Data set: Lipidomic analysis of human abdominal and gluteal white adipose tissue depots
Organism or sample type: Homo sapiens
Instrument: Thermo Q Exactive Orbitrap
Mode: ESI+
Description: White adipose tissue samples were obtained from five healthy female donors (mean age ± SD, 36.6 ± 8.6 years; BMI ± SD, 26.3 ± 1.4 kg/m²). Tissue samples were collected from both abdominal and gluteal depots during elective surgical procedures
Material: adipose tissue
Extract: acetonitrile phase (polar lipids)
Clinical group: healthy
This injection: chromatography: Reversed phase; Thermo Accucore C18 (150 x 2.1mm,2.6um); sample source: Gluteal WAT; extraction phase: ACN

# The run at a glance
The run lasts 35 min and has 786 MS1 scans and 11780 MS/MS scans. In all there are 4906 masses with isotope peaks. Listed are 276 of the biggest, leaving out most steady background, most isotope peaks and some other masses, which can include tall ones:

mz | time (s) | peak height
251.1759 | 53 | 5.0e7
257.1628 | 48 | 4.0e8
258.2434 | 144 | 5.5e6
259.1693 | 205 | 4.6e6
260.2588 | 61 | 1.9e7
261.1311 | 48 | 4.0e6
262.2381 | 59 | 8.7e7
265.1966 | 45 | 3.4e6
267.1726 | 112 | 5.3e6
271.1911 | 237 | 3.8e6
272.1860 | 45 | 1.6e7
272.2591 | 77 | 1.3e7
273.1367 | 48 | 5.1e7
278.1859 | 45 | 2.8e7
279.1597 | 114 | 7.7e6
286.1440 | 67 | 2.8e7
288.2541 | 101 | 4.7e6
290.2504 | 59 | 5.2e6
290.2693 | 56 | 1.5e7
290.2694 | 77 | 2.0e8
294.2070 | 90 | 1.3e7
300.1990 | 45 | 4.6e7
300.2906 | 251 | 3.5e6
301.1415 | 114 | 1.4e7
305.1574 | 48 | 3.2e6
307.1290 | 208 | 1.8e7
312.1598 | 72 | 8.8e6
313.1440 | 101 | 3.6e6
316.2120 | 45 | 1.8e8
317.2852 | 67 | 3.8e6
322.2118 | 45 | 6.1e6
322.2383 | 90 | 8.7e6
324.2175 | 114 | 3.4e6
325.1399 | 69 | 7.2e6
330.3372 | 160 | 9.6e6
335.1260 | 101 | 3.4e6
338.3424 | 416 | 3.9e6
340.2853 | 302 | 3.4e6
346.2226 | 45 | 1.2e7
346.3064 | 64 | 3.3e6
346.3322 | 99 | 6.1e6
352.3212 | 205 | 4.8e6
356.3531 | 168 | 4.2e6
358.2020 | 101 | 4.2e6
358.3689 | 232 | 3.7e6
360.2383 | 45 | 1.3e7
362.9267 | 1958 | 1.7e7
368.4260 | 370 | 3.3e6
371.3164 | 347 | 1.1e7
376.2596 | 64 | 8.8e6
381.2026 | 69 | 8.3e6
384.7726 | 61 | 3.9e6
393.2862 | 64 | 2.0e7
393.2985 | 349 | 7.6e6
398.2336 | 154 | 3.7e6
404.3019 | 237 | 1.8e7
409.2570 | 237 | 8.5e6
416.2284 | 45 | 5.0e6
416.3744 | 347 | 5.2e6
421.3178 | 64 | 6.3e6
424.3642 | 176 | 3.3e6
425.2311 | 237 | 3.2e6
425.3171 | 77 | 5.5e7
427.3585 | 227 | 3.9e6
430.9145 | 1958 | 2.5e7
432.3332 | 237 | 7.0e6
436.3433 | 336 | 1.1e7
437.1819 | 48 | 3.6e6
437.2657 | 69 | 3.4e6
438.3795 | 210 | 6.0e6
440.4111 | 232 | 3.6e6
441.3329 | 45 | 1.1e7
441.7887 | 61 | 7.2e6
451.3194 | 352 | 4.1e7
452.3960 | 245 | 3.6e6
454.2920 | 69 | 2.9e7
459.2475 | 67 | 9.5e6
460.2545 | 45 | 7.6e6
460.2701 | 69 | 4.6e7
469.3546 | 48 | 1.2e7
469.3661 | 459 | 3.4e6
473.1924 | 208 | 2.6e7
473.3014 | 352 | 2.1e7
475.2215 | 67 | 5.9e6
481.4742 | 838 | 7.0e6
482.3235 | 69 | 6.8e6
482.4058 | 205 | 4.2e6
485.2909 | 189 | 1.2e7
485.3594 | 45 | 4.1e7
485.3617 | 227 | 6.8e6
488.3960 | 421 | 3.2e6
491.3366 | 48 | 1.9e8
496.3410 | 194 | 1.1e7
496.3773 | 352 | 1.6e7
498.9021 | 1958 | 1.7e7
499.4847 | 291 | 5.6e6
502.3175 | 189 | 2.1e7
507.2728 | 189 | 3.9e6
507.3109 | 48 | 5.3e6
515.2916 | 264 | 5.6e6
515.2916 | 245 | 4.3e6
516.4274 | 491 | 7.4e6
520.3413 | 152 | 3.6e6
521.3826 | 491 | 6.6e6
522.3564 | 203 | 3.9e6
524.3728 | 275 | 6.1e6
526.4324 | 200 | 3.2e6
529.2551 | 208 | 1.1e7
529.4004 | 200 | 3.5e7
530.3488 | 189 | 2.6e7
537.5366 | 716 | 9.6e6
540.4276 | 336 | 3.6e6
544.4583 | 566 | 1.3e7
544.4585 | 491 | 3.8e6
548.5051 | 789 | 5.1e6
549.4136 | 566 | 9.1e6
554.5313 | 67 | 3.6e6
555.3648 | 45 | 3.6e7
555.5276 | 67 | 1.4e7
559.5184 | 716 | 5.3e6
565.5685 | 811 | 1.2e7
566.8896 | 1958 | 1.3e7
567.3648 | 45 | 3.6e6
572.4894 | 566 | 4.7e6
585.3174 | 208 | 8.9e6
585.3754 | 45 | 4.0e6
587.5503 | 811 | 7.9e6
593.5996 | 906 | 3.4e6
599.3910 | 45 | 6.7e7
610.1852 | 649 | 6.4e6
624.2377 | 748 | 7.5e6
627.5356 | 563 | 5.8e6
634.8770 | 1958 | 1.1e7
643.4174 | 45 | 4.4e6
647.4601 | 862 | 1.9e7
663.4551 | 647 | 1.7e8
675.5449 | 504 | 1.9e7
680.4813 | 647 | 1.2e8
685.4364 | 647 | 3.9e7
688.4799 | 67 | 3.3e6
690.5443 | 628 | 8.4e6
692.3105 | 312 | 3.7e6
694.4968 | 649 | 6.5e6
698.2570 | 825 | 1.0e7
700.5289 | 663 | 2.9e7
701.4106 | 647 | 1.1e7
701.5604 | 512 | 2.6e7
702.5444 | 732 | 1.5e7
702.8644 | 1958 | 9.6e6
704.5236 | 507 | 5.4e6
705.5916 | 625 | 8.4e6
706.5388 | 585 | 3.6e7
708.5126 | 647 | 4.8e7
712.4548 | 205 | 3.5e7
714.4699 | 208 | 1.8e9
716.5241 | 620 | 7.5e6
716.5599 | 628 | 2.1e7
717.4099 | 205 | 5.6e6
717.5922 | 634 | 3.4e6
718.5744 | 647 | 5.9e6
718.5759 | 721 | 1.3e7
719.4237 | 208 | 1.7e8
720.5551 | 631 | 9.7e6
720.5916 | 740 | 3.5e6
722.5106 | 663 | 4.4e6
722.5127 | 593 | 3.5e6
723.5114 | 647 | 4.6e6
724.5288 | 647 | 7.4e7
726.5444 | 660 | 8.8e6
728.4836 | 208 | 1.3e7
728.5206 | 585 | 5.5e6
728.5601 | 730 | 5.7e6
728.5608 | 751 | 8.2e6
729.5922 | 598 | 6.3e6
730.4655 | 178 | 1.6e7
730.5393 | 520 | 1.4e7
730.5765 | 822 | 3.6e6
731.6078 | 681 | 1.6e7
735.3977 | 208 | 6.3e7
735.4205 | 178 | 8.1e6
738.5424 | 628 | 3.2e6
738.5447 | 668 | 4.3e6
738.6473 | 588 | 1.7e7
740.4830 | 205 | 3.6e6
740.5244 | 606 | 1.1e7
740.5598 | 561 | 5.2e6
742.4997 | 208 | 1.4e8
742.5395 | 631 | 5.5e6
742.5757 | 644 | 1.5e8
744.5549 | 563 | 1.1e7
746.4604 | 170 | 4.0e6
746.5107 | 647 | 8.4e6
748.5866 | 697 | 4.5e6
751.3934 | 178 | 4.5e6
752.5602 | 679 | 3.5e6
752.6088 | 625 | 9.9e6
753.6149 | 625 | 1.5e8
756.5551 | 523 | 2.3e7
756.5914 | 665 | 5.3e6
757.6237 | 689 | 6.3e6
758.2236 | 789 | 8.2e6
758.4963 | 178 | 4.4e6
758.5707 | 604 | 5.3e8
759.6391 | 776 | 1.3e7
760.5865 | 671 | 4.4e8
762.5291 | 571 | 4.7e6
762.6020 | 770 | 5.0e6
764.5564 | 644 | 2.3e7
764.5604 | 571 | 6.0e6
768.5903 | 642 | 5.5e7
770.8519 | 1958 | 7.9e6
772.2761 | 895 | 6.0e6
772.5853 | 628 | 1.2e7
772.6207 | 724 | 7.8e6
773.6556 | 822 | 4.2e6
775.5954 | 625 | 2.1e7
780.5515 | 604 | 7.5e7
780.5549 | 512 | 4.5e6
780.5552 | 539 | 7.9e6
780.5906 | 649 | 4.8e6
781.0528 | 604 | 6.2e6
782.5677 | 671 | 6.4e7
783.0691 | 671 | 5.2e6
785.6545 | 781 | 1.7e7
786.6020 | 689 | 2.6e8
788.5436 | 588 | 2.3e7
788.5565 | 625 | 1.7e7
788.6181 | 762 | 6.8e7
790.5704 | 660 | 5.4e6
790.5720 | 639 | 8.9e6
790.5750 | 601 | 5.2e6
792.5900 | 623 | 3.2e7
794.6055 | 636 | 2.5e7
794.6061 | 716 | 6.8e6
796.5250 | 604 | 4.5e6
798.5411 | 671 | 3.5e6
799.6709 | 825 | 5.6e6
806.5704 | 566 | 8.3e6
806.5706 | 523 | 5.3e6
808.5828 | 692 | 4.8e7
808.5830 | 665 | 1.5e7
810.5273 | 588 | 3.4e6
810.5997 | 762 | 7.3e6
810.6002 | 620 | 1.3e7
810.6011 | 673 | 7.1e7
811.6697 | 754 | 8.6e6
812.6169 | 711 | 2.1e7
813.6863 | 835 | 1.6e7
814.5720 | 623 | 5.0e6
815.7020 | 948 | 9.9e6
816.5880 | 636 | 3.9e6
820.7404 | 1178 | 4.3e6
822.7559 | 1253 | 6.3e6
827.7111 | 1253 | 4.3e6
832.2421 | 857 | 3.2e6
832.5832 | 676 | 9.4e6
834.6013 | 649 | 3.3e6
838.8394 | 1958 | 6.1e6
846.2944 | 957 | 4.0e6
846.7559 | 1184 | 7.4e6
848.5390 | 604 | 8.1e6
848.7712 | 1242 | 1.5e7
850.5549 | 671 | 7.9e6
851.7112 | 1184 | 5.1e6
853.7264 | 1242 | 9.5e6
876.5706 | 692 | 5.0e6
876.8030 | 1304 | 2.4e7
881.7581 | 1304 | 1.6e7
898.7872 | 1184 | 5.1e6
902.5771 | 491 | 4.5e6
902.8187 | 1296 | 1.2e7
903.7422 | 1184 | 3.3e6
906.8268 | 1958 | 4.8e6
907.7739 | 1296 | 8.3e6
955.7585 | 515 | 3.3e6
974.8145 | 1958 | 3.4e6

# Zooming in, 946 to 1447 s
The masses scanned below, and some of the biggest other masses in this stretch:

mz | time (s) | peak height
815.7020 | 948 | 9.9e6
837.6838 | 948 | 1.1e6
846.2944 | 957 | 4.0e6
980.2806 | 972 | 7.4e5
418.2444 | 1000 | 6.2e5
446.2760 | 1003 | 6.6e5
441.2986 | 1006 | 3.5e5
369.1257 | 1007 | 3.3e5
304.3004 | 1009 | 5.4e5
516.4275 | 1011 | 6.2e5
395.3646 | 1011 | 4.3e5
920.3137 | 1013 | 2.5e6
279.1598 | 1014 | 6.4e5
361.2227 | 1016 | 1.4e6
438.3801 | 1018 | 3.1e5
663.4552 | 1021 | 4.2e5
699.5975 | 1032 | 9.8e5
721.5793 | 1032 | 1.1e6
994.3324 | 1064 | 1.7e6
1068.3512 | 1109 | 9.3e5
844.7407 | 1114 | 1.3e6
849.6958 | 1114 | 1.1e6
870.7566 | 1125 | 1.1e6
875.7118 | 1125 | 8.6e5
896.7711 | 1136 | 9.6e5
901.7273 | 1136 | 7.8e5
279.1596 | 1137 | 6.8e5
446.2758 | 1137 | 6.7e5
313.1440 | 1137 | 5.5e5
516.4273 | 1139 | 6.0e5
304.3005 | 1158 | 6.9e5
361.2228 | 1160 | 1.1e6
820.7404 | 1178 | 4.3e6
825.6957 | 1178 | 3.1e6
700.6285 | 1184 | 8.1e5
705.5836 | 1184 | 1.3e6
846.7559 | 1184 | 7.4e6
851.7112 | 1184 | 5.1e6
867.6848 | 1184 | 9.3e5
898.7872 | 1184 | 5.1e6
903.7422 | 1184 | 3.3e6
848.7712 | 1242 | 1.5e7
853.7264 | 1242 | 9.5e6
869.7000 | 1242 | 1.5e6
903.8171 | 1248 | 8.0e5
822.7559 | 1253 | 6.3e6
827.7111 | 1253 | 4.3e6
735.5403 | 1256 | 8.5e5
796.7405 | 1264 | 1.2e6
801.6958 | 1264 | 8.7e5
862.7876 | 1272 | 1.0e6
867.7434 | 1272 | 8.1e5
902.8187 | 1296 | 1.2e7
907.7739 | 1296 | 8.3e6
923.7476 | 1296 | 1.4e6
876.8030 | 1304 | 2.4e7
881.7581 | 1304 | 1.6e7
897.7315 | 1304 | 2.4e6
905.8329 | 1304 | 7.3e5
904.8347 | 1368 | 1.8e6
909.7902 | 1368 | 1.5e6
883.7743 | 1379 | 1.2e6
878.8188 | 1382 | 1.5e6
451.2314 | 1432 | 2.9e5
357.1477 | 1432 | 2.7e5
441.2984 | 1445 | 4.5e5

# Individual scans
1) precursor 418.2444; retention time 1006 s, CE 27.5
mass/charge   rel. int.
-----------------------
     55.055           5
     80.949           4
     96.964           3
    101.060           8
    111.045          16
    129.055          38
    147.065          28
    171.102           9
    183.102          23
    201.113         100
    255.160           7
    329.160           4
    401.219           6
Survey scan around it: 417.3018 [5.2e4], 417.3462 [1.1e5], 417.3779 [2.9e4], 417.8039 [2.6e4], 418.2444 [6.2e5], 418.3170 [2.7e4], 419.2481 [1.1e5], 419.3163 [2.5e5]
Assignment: The ion is C20H36NO8+. Estimated probability 1.00.
Peak formulas, by exact mass:
  401.219: C20H33O8+
  329.160: C16H25O7+
  255.160: C14H23O4+
  201.113: C10H17O4+
  183.102: C10H15O3+
  171.102: C9H15O3+
  147.065: C6H11O4+
  129.055: C6H9O3+
  111.045: C6H7O2+
  101.060: C5H9O2+
  55.055: C4H7+

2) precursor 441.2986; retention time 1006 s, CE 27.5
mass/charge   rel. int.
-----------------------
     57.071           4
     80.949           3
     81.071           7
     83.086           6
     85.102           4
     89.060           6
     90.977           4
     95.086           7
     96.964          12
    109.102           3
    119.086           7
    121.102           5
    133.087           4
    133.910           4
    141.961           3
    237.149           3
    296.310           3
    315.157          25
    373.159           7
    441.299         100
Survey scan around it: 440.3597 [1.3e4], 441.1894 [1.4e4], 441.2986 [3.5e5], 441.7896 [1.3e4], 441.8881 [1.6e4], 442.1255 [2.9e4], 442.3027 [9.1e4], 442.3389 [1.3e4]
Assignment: C26H42NaO4+; most likely C26H42O4 as [M+Na]+. No structure assigned. Another ion of the same compound would help confirm this. Estimated probability 0.93.
Peak formulas, by exact mass:
  441.299: precursor
  315.157: C17H24NaO4+
  237.149: C14H21O3+
  121.102: C9H13+
  119.086: C9H11+
  109.102: C8H13+
  95.086: C7H11+
  85.102: C6H13+
  83.086: C6H11+
  81.071: C6H9+
  57.071: C4H9+

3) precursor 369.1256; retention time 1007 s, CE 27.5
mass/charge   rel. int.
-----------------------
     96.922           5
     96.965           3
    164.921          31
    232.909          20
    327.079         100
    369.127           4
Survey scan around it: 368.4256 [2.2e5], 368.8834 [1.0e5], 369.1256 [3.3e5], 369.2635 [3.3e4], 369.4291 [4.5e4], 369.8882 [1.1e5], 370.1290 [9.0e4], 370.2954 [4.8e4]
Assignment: C21H22O4P+; most likely C21H21O4P as [M+H]+. No structure assigned. Estimated probability 0.97.
Possible structures for C21H21O4P [M+H]+ (probability):
  2-Isopropylphenyl diphenyl phosphate, CC(C)c1ccccc1OP(=O)(Oc1ccccc1)Oc1ccccc1 0.24
  diphenyl (4-propan-2-ylphenyl) phosphate, CC(C)c1ccc(OP(=O)(Oc2ccccc2)Oc2ccccc2)cc1 0.07
  other 0.69
Peak formulas, by exact mass:
  369.127: precursor
  327.079: C18H16O4P+

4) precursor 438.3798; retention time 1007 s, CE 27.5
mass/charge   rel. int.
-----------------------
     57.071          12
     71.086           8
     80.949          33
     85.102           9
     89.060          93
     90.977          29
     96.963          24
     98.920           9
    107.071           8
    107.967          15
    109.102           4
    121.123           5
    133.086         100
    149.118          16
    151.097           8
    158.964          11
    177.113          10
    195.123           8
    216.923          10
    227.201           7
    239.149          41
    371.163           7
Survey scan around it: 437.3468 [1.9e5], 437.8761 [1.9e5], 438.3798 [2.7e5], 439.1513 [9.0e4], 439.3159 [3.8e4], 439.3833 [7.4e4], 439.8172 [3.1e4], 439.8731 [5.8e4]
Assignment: C23H52NO6+; most likely C23H48O6 as [M+NH4]+. No structure assigned. Estimated probability 0.91.
Peak formulas, by exact mass:
  239.149: C10H23O6+
  227.201: C14H27O2+
  195.123: C8H19O5+
  151.097: C6H15O4+
  149.118: C7H17O3+
  109.102: C8H13+
  107.071: C4H11O3+
  85.102: C6H13+
  71.086: C5H11+
  57.071: C4H9+

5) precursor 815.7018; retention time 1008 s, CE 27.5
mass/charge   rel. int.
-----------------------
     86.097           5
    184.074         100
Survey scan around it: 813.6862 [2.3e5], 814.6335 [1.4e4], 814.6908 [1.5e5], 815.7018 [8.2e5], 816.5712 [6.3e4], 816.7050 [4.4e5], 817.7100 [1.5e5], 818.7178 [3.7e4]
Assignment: Lipid: SM 42:1;O2 (C47H95N2O6P, [M+H]+). Only the total of carbons and double bonds is known.
Peak formulas, by exact mass:
  184.074: C5H15NO4P+
  86.097: C5H12N+

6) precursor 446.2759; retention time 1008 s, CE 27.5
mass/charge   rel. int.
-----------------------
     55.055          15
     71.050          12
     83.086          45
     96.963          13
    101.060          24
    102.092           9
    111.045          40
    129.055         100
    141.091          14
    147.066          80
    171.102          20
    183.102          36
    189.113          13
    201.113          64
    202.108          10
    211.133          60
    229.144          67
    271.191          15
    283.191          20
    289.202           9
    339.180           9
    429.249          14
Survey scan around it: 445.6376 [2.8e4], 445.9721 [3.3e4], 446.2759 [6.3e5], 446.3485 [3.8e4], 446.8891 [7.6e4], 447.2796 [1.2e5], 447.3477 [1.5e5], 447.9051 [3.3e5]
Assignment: The ion is C22H40NO8+. Estimated probability 0.92.
Peak formulas, by exact mass:
  429.249: C22H37O8+
  289.202: C15H29O5+
  283.191: C16H27O4+
  271.191: C15H27O4+
  229.144: C12H21O4+
  211.133: C12H19O3+
  202.108: C9H16NO4+
  201.113: C10H17O4+
  189.113: C9H17O4+
  183.102: C10H15O3+
  171.102: C9H15O3+
  147.066: C6H11O4+
  141.091: C8H13O2+
  129.055: C6H9O3+
  111.045: C6H7O2+
  101.060: C5H9O2+
  83.086: C6H11+
  71.050: C4H7O+
  55.055: C4H7+

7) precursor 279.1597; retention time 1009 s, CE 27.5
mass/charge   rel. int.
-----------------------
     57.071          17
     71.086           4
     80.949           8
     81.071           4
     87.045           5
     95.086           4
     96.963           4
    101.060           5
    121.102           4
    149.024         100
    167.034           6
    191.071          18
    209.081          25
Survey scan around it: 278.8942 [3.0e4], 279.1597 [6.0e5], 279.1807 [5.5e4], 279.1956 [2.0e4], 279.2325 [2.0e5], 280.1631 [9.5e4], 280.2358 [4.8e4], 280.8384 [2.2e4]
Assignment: C16H23O4+; most likely C16H22O4 as [M+H]+. No structure assigned. Estimated probability 0.97.
Possible structures for C16H22O4 [M+H]+ (probability):
  2-O-pentan-2-yl 1-O-propyl benzene-1,2-dicarboxylate, CCCOC(=O)c1ccccc1C(=O)OC(C)CCC 0.06
  Dibutyl phthalate, CCCCOC(=O)c1ccccc1C(=O)OCCCC 0.04
  Diisobutyl phthalate, CC(C)COC(=O)c1ccccc1C(=O)OCC(C)C 0.03
  other 0.87
Peak formulas, by exact mass:
  209.081: C11H13O4+
  191.071: C11H11O3+
  167.034: C8H7O4+
  149.024: C8H5O3+
  101.060: C5H9O2+
  95.086: C7H11+
  87.045: C4H7O2+
  81.071: C6H9+
  71.086: C5H11+
  57.071: C4H9+

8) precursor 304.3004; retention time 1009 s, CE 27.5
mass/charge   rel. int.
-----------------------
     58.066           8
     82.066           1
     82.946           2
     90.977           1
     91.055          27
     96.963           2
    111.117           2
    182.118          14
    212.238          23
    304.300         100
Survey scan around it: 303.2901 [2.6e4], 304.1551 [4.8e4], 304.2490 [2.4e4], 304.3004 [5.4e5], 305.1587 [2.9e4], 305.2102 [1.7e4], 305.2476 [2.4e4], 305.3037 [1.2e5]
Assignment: [M]+ of C21H38N: Benzododecinium, CCCCCCCCCCCC[N+](C)(C)Cc1ccccc1, or an isomer much like it. Estimated probability 0.99. Class: Benzene and substituted derivatives.
Peak formulas, by exact mass:
  304.300: precursor
  212.238: C14H30N+
  111.117: C8H15+
  91.055: C7H7+
  82.066: C5H8N+
  58.066: C3H8N+

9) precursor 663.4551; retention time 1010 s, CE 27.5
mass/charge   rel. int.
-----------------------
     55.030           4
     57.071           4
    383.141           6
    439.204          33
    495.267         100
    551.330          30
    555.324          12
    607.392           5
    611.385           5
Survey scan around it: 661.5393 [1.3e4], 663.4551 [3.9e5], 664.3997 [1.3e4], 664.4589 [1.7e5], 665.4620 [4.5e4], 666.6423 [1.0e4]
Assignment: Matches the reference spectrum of Tris(2,4-di-tert-butylphenyl)phosphate. Formula C42H63O4P, ion [M+H]+, structure CC(C)(C)c1ccc(OP(=O)(Oc2ccc(C(C)(C)C)cc2C(C)(C)C)Oc2ccc(C(C)(C)C)cc2C(C)(C)C)c(C(C)(C)C)c1.
Peak formulas, by exact mass:
  607.392: C38H56O4P+
  551.330: C34H48O4P+
  495.267: C30H40O4P+
  439.204: C26H32O4P+
  383.141: C22H24O4P+

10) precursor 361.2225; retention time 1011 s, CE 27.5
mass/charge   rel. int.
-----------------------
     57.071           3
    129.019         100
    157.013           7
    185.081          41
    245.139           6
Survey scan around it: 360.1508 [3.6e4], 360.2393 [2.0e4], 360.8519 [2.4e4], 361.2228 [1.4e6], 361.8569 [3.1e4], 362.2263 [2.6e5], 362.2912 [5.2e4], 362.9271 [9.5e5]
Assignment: Tributyl citrate, C18H32O7, [M+H]+, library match (level 2). SMILES CCCCOC(=O)CC(O)(CC(=O)OCCCC)C(=O)OCCCC.
Peak formulas, by exact mass:
  185.081: C9H13O4+
  157.013: C6H5O5+
  129.019: C5H5O4+
  57.071: C4H9+ (piece *CCCC)

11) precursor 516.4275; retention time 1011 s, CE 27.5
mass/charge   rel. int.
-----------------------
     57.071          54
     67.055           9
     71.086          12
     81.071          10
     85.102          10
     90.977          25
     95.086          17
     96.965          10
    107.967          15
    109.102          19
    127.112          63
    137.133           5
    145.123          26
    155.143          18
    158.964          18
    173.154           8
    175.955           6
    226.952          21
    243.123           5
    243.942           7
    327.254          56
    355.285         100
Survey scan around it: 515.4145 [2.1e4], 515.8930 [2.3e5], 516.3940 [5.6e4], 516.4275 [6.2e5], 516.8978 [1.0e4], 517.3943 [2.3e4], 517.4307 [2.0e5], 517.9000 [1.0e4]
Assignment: C29H58NO6+; most likely C29H54O6 as [M+NH4]+. No structure assigned. Estimated probability 0.98.
Peak formulas, by exact mass:
  355.285: C21H39O4+
  327.254: C19H35O4+
  243.123: C12H19O5+
  173.154: C10H21O2+
  155.143: C10H19O+
  145.123: C8H17O2+
  137.133: C10H17+
  127.112: C8H15O+
  109.102: C8H13+
  95.086: C7H11+
  85.102: C6H13+
  81.071: C6H9+
  71.086: C5H11+
  67.055: C5H7+
  57.071: C4H9+

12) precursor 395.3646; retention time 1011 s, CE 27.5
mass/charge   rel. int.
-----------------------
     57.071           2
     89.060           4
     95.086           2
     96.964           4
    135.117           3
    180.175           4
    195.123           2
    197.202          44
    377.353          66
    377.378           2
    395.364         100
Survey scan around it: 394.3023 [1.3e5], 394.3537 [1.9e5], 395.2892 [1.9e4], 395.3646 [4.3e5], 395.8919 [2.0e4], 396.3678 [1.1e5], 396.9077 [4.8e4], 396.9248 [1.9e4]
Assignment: Tentative composition C24H47N2O2+. Estimated probability 0.78.
Peak formulas, by exact mass:
  395.364: precursor
  377.353: C24H45N2O+
  197.202: C12H25N2+
  180.175: C12H22N+
  135.117: C10H15+

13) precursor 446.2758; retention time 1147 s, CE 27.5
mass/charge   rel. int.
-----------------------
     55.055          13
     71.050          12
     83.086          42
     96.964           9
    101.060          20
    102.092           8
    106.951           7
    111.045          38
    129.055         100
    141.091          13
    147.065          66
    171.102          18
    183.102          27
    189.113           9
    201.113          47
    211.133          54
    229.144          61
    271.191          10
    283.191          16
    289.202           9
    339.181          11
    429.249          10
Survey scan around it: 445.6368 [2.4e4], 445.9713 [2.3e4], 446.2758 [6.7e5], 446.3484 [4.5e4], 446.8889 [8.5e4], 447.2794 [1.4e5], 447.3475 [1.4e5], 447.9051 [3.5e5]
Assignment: The ion is C22H40NO8+. Estimated probability 0.92.
Peak formulas, by exact mass:
  429.249: C22H37O8+
  289.202: C15H29O5+
  283.191: C16H27O4+
  271.191: C15H27O4+
  229.144: C12H21O4+
  211.133: C12H19O3+
  201.113: C10H17O4+
  189.113: C9H17O4+
  183.102: C10H15O3+
  171.102: C9H15O3+
  147.065: C6H11O4+
  141.091: C8H13O2+
  129.055: C6H9O3+
  111.045: C6H7O2+
  101.060: C5H9O2+
  83.086: C6H11+
  71.050: C4H7O+
  55.055: C4H7+

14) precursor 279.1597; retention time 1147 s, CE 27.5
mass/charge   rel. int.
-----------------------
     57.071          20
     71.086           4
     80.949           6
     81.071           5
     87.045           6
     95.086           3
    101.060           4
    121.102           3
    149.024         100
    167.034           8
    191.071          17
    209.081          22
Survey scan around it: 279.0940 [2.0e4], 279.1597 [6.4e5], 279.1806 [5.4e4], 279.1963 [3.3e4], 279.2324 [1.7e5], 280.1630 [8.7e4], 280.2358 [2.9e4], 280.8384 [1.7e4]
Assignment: C16H23O4+; most likely C16H22O4 as [M+H]+. No structure assigned. Estimated probability 0.97.
Possible structures for C16H22O4 [M+H]+ (probability):
  2-O-pentan-2-yl 1-O-propyl benzene-1,2-dicarboxylate, CCCOC(=O)c1ccccc1C(=O)OC(C)CCC 0.06
  Dibutyl phthalate, CCCCOC(=O)c1ccccc1C(=O)OCCCC 0.04
  Diisobutyl phthalate, CC(C)COC(=O)c1ccccc1C(=O)OCC(C)C 0.03
  other 0.87
Peak formulas, by exact mass:
  209.081: C11H13O4+
  191.071: C11H11O3+
  167.034: C8H7O4+
  149.024: C8H5O3+
  87.045: C4H7O2+
  81.071: C6H9+
  57.071: C4H9+

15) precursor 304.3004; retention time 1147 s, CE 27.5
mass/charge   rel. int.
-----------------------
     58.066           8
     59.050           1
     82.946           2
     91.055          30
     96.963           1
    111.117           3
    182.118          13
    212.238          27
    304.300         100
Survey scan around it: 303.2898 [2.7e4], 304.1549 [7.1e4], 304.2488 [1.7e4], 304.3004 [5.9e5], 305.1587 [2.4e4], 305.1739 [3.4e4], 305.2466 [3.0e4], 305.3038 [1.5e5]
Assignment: [M]+ of C21H38N: Benzododecinium, CCCCCCCCCCCC[N+](C)(C)Cc1ccccc1, or an isomer much like it. Estimated probability 0.99.
Peak formulas, by exact mass:
  304.300: precursor
  212.238: C14H30N+
  111.117: C8H15+
  91.055: C7H7+
  58.066: C3H8N+

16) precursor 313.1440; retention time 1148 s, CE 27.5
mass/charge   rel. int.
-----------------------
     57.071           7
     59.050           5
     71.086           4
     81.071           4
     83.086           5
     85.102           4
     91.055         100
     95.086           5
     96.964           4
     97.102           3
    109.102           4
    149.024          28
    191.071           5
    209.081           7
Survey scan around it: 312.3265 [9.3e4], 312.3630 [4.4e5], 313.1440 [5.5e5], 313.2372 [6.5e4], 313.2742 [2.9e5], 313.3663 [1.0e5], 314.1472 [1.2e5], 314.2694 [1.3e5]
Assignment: [M+H]+ of C19H20O4: Benzyl butyl phthalate, CCCCOC(=O)c1ccccc1C(=O)OCc1ccccc1, or an isomer much like it. Estimated probability 0.90.
Peak formulas, by exact mass:
  209.081: C11H13O4+
  191.071: C11H11O3+
  149.024: C8H5O3+
  109.102: C8H13+
  95.086: C7H11+
  91.055: C7H7+
  85.102: C6H13+
  83.086: C6H11+
  81.071: C6H9+
  71.086: C5H11+
  59.050: C3H7O+
  57.071: C4H9+

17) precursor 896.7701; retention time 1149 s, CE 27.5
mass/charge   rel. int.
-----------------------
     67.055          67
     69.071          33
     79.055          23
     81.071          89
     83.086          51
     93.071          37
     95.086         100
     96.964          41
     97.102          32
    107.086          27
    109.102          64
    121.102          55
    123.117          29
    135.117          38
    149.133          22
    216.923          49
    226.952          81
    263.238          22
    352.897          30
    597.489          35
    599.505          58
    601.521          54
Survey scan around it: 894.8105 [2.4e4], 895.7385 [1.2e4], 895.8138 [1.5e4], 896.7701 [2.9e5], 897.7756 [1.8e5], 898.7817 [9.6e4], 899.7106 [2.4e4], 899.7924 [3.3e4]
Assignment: Lipid: TG 54:6 (C57H98O6, [M+NH4]+). Only the total of carbons and double bonds is known.
Peak formulas, by exact mass:
  601.521: C39H69O4+
  599.505: C39H67O4+
  597.489: C39H65O4+
  263.238: C18H31O+
  149.133: C11H17+
  135.117: C10H15+
  123.117: C9H15+
  121.102: C9H13+
  109.102: C8H13+
  107.086: C8H11+
  97.102: C7H13+
  95.086: C7H11+
  93.071: C7H9+
  83.086: C6H11+
  81.071: C6H9+
  79.055: C6H7+
  69.071: C5H9+
  67.055: C5H7+

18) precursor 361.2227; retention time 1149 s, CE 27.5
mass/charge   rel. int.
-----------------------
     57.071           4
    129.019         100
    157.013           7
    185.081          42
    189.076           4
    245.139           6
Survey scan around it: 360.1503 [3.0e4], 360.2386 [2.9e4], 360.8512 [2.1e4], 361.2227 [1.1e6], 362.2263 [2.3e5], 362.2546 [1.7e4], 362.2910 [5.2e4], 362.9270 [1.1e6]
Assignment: Level 2: Tributyl citrate | C18H32O7 | [M+H]+ | C(C)CCOC(=O)CC(O)(CC(=O)OCCCC)C(=O)OCCCC.
Peak formulas, by exact mass:
  185.081: C9H13O4+
  157.013: C6H5O5+
  129.019: C5H5O4+
  57.071: C4H9+ (piece *CCCC)

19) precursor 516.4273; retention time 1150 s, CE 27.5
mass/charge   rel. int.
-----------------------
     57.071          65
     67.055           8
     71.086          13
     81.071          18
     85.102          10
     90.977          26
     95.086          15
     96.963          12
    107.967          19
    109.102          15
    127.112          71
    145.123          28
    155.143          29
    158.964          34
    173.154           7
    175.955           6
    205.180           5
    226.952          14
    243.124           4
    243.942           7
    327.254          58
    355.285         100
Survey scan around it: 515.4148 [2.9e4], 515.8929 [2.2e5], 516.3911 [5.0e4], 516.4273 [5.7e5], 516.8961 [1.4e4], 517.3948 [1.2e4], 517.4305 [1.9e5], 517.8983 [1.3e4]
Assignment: C29H58NO6+; most likely C29H54O6 as [M+NH4]+. No structure assigned. Estimated probability 0.98.
Peak formulas, by exact mass:
  355.285: C21H39O4+
  327.254: C19H35O4+
  205.180: C11H25O3+
  173.154: C10H21O2+
  155.143: C10H19O+
  145.123: C8H17O2+
  127.112: C8H15O+
  109.102: C8H13+
  95.086: C7H11+
  85.102: C6H13+
  81.071: C6H9+
  71.086: C5H11+
  67.055: C5H7+
  57.071: C4H9+

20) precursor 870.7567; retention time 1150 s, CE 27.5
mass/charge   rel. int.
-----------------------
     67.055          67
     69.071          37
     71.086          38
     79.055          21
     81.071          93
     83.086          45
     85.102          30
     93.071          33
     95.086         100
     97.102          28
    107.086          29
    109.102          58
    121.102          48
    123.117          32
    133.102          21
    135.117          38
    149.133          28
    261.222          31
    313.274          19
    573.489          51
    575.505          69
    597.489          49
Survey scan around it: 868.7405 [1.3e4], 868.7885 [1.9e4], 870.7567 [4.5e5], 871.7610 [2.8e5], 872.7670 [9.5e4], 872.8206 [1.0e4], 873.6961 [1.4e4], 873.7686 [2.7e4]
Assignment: [M+NH4]+ of TG 52:5, C55H96O6 (rule-based lipid annotation).
Peak formulas, by exact mass:
  597.489: C39H65O4+
  575.505: C37H67O4+
  573.489: C37H65O4+
  313.274: C19H37O3+
  261.222: C18H29O+
  149.133: C11H17+
  135.117: C10H15+
  133.102: C10H13+
  123.117: C9H15+
  121.102: C9H13+
  109.102: C8H13+
  107.086: C8H11+
  97.102: C7H13+
  95.086: C7H11+
  93.071: C7H9+
  85.102: C6H13+
  83.086: C6H11+
  81.071: C6H9+
  79.055: C6H7+
  71.086: C5H11+
  69.071: C5H9+
  67.055: C5H7+

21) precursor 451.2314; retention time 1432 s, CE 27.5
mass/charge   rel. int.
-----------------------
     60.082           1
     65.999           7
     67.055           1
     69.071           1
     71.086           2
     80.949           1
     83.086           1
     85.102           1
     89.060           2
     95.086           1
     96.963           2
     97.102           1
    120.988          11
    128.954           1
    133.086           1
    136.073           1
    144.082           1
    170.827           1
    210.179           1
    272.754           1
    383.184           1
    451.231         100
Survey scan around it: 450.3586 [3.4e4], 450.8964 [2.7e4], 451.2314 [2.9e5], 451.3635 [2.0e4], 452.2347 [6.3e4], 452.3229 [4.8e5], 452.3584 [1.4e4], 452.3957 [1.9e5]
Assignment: The ion is C22H36NaO8+. Another ion of the same compound would help confirm this.

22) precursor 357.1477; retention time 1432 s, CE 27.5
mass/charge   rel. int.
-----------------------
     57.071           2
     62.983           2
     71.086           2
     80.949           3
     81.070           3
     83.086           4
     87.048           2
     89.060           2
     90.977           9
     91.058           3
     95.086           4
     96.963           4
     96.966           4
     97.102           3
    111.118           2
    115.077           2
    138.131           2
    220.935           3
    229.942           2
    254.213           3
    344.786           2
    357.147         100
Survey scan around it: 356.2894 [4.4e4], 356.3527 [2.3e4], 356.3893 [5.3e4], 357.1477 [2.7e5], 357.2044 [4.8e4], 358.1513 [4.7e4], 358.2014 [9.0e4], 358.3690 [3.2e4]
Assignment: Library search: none. No confident formula. Small ions: 111.118 C8H15+, 97.102 C7H13+, 95.086 C7H11+, 89.060 C4H9O2+, 83.086 C6H11+, 81.070 C6H9+, 71.086 C5H11+, 57.071 C4H9+. Possible markers: 89.060 (polyethylene glycol unit).

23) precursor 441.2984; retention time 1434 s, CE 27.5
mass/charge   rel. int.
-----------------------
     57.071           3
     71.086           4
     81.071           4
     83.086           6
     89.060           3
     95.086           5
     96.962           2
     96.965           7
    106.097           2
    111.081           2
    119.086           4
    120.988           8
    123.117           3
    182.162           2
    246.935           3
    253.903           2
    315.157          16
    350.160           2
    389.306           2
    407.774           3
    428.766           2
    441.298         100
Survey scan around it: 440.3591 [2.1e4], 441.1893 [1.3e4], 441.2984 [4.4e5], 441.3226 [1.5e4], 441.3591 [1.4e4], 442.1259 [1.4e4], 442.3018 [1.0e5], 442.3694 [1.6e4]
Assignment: Tentatively Diisononyl phthalate, CC(C)CCCCCCOC(=O)c1ccccc1C(=O)OCCCCCCC(C)C or a related isomer (C26H42O4, [M+Na]+). This scan alone may not settle the call. Estimated probability 0.67.
Peak formulas, by exact mass:
  441.298: precursor
  389.306: C25H41O3+
  315.157: C17H24NaO4+
  123.117: C9H15+
  119.086: C9H11+
  111.081: C7H11O+
  95.086: C7H11+
  83.086: C6H11+
  81.071: C6H9+
  71.086: C5H11+
  57.071: C4H9+

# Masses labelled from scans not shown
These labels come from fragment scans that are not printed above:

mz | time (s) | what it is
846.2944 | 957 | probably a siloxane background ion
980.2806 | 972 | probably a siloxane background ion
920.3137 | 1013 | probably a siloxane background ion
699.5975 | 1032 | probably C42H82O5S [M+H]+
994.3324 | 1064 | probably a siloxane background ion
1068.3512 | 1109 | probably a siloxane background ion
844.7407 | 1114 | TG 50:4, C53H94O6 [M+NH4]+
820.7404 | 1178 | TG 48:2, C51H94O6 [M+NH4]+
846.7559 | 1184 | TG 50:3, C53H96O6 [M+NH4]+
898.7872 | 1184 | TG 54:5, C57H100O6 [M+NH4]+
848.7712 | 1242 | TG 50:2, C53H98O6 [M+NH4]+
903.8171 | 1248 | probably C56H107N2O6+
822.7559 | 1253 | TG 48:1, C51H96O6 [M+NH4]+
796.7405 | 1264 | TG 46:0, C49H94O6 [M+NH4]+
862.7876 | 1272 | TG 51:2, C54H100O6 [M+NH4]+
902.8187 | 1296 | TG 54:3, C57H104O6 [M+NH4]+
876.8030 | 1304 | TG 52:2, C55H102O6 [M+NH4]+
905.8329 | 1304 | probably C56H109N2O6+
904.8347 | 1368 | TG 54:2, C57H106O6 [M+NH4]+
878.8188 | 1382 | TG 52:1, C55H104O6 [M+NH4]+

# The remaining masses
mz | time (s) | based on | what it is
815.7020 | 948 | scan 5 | SM 42:1;O2, C47H95N2O6P [M+H]+
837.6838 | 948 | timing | probably [M+Na]+ of the molecule that gives 815.7020 (SM 42:1;O2)
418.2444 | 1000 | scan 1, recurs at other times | C20H36NO8+ (perhaps background, or a peak's tail)
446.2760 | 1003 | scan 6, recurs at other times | C22H40NO8+ (perhaps background, or a peak's tail)
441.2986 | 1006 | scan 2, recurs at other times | probably C26H42O4 [M+Na]+ (perhaps background, or a peak's tail)
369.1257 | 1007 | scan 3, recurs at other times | probably C21H21O4P [M+H]+ (perhaps background, or a peak's tail)
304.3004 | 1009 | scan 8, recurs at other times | Benzododecinium or an isomer, C21H38N [M]+, usually a lab contaminant (perhaps background, or a peak's tail)
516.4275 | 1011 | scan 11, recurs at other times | probably C29H54O6 [M+NH4]+ (perhaps background, or a peak's tail)
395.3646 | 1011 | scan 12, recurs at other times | tentatively C24H47N2O2+ (perhaps background, or a peak's tail)
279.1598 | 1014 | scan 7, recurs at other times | probably C16H22O4 [M+H]+ (perhaps background, or a peak's tail)
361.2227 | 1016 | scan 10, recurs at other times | putatively Tributyl citrate, C18H32O7 [M+H]+, usually a lab contaminant (perhaps background, or a peak's tail)
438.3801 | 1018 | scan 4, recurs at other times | probably C23H48O6 [M+NH4]+ (perhaps background, or a peak's tail)
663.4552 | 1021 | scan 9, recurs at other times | putatively Tris(2,4-di-tert-butylphenyl)phosphate, C42H63O4P [M+H]+, usually a lab contaminant (perhaps background, or a peak's tail)
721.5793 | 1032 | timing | probably [M+Na]+ of the molecule that gives 699.5975 (C42H82O5S)
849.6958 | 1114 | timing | probably [M+Na]+ of the molecule that gives 844.7407 (TG 50:4)
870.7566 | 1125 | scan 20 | TG 52:5, C55H96O6 [M+NH4]+
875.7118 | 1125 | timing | probably [M+Na]+ of the molecule that gives 870.7566 (TG 52:5)
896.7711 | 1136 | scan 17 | TG 54:6, C57H98O6 [M+NH4]+
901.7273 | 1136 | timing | probably [M+Na]+ of the molecule that gives 896.7711 (TG 54:6)
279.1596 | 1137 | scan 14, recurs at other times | probably C16H22O4 [M+H]+ (perhaps background, or a peak's tail)
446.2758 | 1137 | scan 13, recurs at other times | C22H40NO8+ (perhaps background, or a peak's tail)
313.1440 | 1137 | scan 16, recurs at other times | Benzyl butyl phthalate or an isomer, C19H20O4 [M+H]+, usually a lab contaminant (perhaps background, or a peak's tail)
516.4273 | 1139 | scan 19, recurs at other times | probably C29H54O6 [M+NH4]+ (perhaps background, or a peak's tail)
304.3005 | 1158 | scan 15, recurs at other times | Benzododecinium or an isomer, C21H38N [M]+, usually a lab contaminant (perhaps background, or a peak's tail)
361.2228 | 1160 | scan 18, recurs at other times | putatively Tributyl citrate, C18H32O7 [M+H]+, usually a lab contaminant (perhaps background, or a peak's tail)
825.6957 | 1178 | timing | probably [M+Na]+ of the molecule that gives 820.7404 (TG 48:2)
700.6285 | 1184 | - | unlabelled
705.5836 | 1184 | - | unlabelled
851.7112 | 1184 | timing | probably [M+Na]+ of the molecule that gives 846.7559 (TG 50:3)
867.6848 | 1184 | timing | probably [M+K]+ of the molecule that gives 846.7559 (TG 50:3)
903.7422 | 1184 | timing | probably [M+Na]+ of the molecule that gives 898.7872 (TG 54:5)
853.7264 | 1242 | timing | probably [M+Na]+ of the molecule that gives 848.7712 (TG 50:2)
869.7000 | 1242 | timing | probably [M+K]+ of the molecule that gives 848.7712 (TG 50:2)
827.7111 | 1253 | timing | probably [M+Na]+ of the molecule that gives 822.7559 (TG 48:1)
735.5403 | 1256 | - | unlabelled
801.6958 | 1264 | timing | probably [M+Na]+ of the molecule that gives 796.7405 (TG 46:0)
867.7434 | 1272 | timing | probably [M+Na]+ of the molecule that gives 862.7876 (TG 51:2)
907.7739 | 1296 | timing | probably [M+Na]+ of the molecule that gives 902.8187 (TG 54:3)
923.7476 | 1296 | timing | probably [M+K]+ of the molecule that gives 902.8187 (TG 54:3)
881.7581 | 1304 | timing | probably [M+Na]+ of the molecule that gives 876.8030 (TG 52:2)
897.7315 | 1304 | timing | probably [M+K]+ of the molecule that gives 876.8030 (TG 52:2)
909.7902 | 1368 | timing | probably [M+Na]+ of the molecule that gives 904.8347 (TG 54:2)
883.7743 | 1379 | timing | probably [M+Na]+ of the molecule that gives 878.8188 (TG 52:1)
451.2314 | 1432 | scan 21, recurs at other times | probably C22H36NaO8+ (perhaps background, or a peak's tail)
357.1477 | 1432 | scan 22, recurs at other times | unlabelled (perhaps background, or a peak's tail)
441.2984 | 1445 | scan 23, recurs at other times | tentatively Diisononyl phthalate or an isomer, C26H42O4 [M+Na]+, usually a lab contaminant (perhaps background, or a peak's tail)

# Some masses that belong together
- At 948 s, 2 masses probably come from one molecule, SM 42:1;O2 (C47H95N2O6P): 815.7020 [M+H]+ and 837.6838 [M+Na]+.
- At 1032 s, 2 masses probably come from one molecule, C42H82O5S: 699.5975 [M+H]+ and 721.5793 [M+Na]+.
- At 1114 s, 2 masses probably come from one molecule, TG 50:4 (C53H94O6): 844.7407 [M+NH4]+ and 849.6958 [M+Na]+.
- At 1125 s, 2 masses probably come from one molecule, TG 52:5 (C55H96O6): 870.7566 [M+NH4]+ and 875.7118 [M+Na]+.
- At 1136 s, 2 masses probably come from one molecule, TG 54:6 (C57H98O6): 896.7711 [M+NH4]+ and 901.7273 [M+Na]+.
- At 1178 s, 2 masses probably come from one molecule, TG 48:2 (C51H94O6): 820.7404 [M+NH4]+ and 825.6957 [M+Na]+.
- At 1184 s, 3 masses probably come from one molecule, TG 50:3 (C53H96O6): 846.7559 [M+NH4]+, 851.7112 [M+Na]+ and 867.6848 [M+K]+.
- At 1184 s, 2 masses probably come from one molecule, TG 54:5 (C57H100O6): 898.7872 [M+NH4]+ and 903.7422 [M+Na]+.
- At 1242 s, 3 masses probably come from one molecule, TG 50:2 (C53H98O6): 848.7712 [M+NH4]+, 853.7264 [M+Na]+ and 869.7000 [M+K]+.
- At 1253 s, 2 masses probably come from one molecule, TG 48:1 (C51H96O6): 822.7559 [M+NH4]+ and 827.7111 [M+Na]+.
- At 1264 s, 2 masses probably come from one molecule, TG 46:0 (C49H94O6): 796.7405 [M+NH4]+ and 801.6958 [M+Na]+.
- At 1272 s, 2 masses probably come from one molecule, TG 51:2 (C54H100O6): 862.7876 [M+NH4]+ and 867.7434 [M+Na]+.
- At 1296 s, 3 masses probably come from one molecule, TG 54:3 (C57H104O6): 902.8187 [M+NH4]+, 907.7739 [M+Na]+ and 923.7476 [M+K]+.
- At 1304 s, 3 masses probably come from one molecule, TG 52:2 (C55H102O6): 876.8030 [M+NH4]+, 881.7581 [M+Na]+ and 897.7315 [M+K]+.
- At 1368 s, 2 masses probably come from one molecule, TG 54:2 (C57H106O6): 904.8347 [M+NH4]+ and 909.7902 [M+Na]+.
- At 1382 s, 2 masses probably come from one molecule, TG 52:1 (C55H104O6): 878.8188 [M+NH4]+ and 883.7743 [M+Na]+.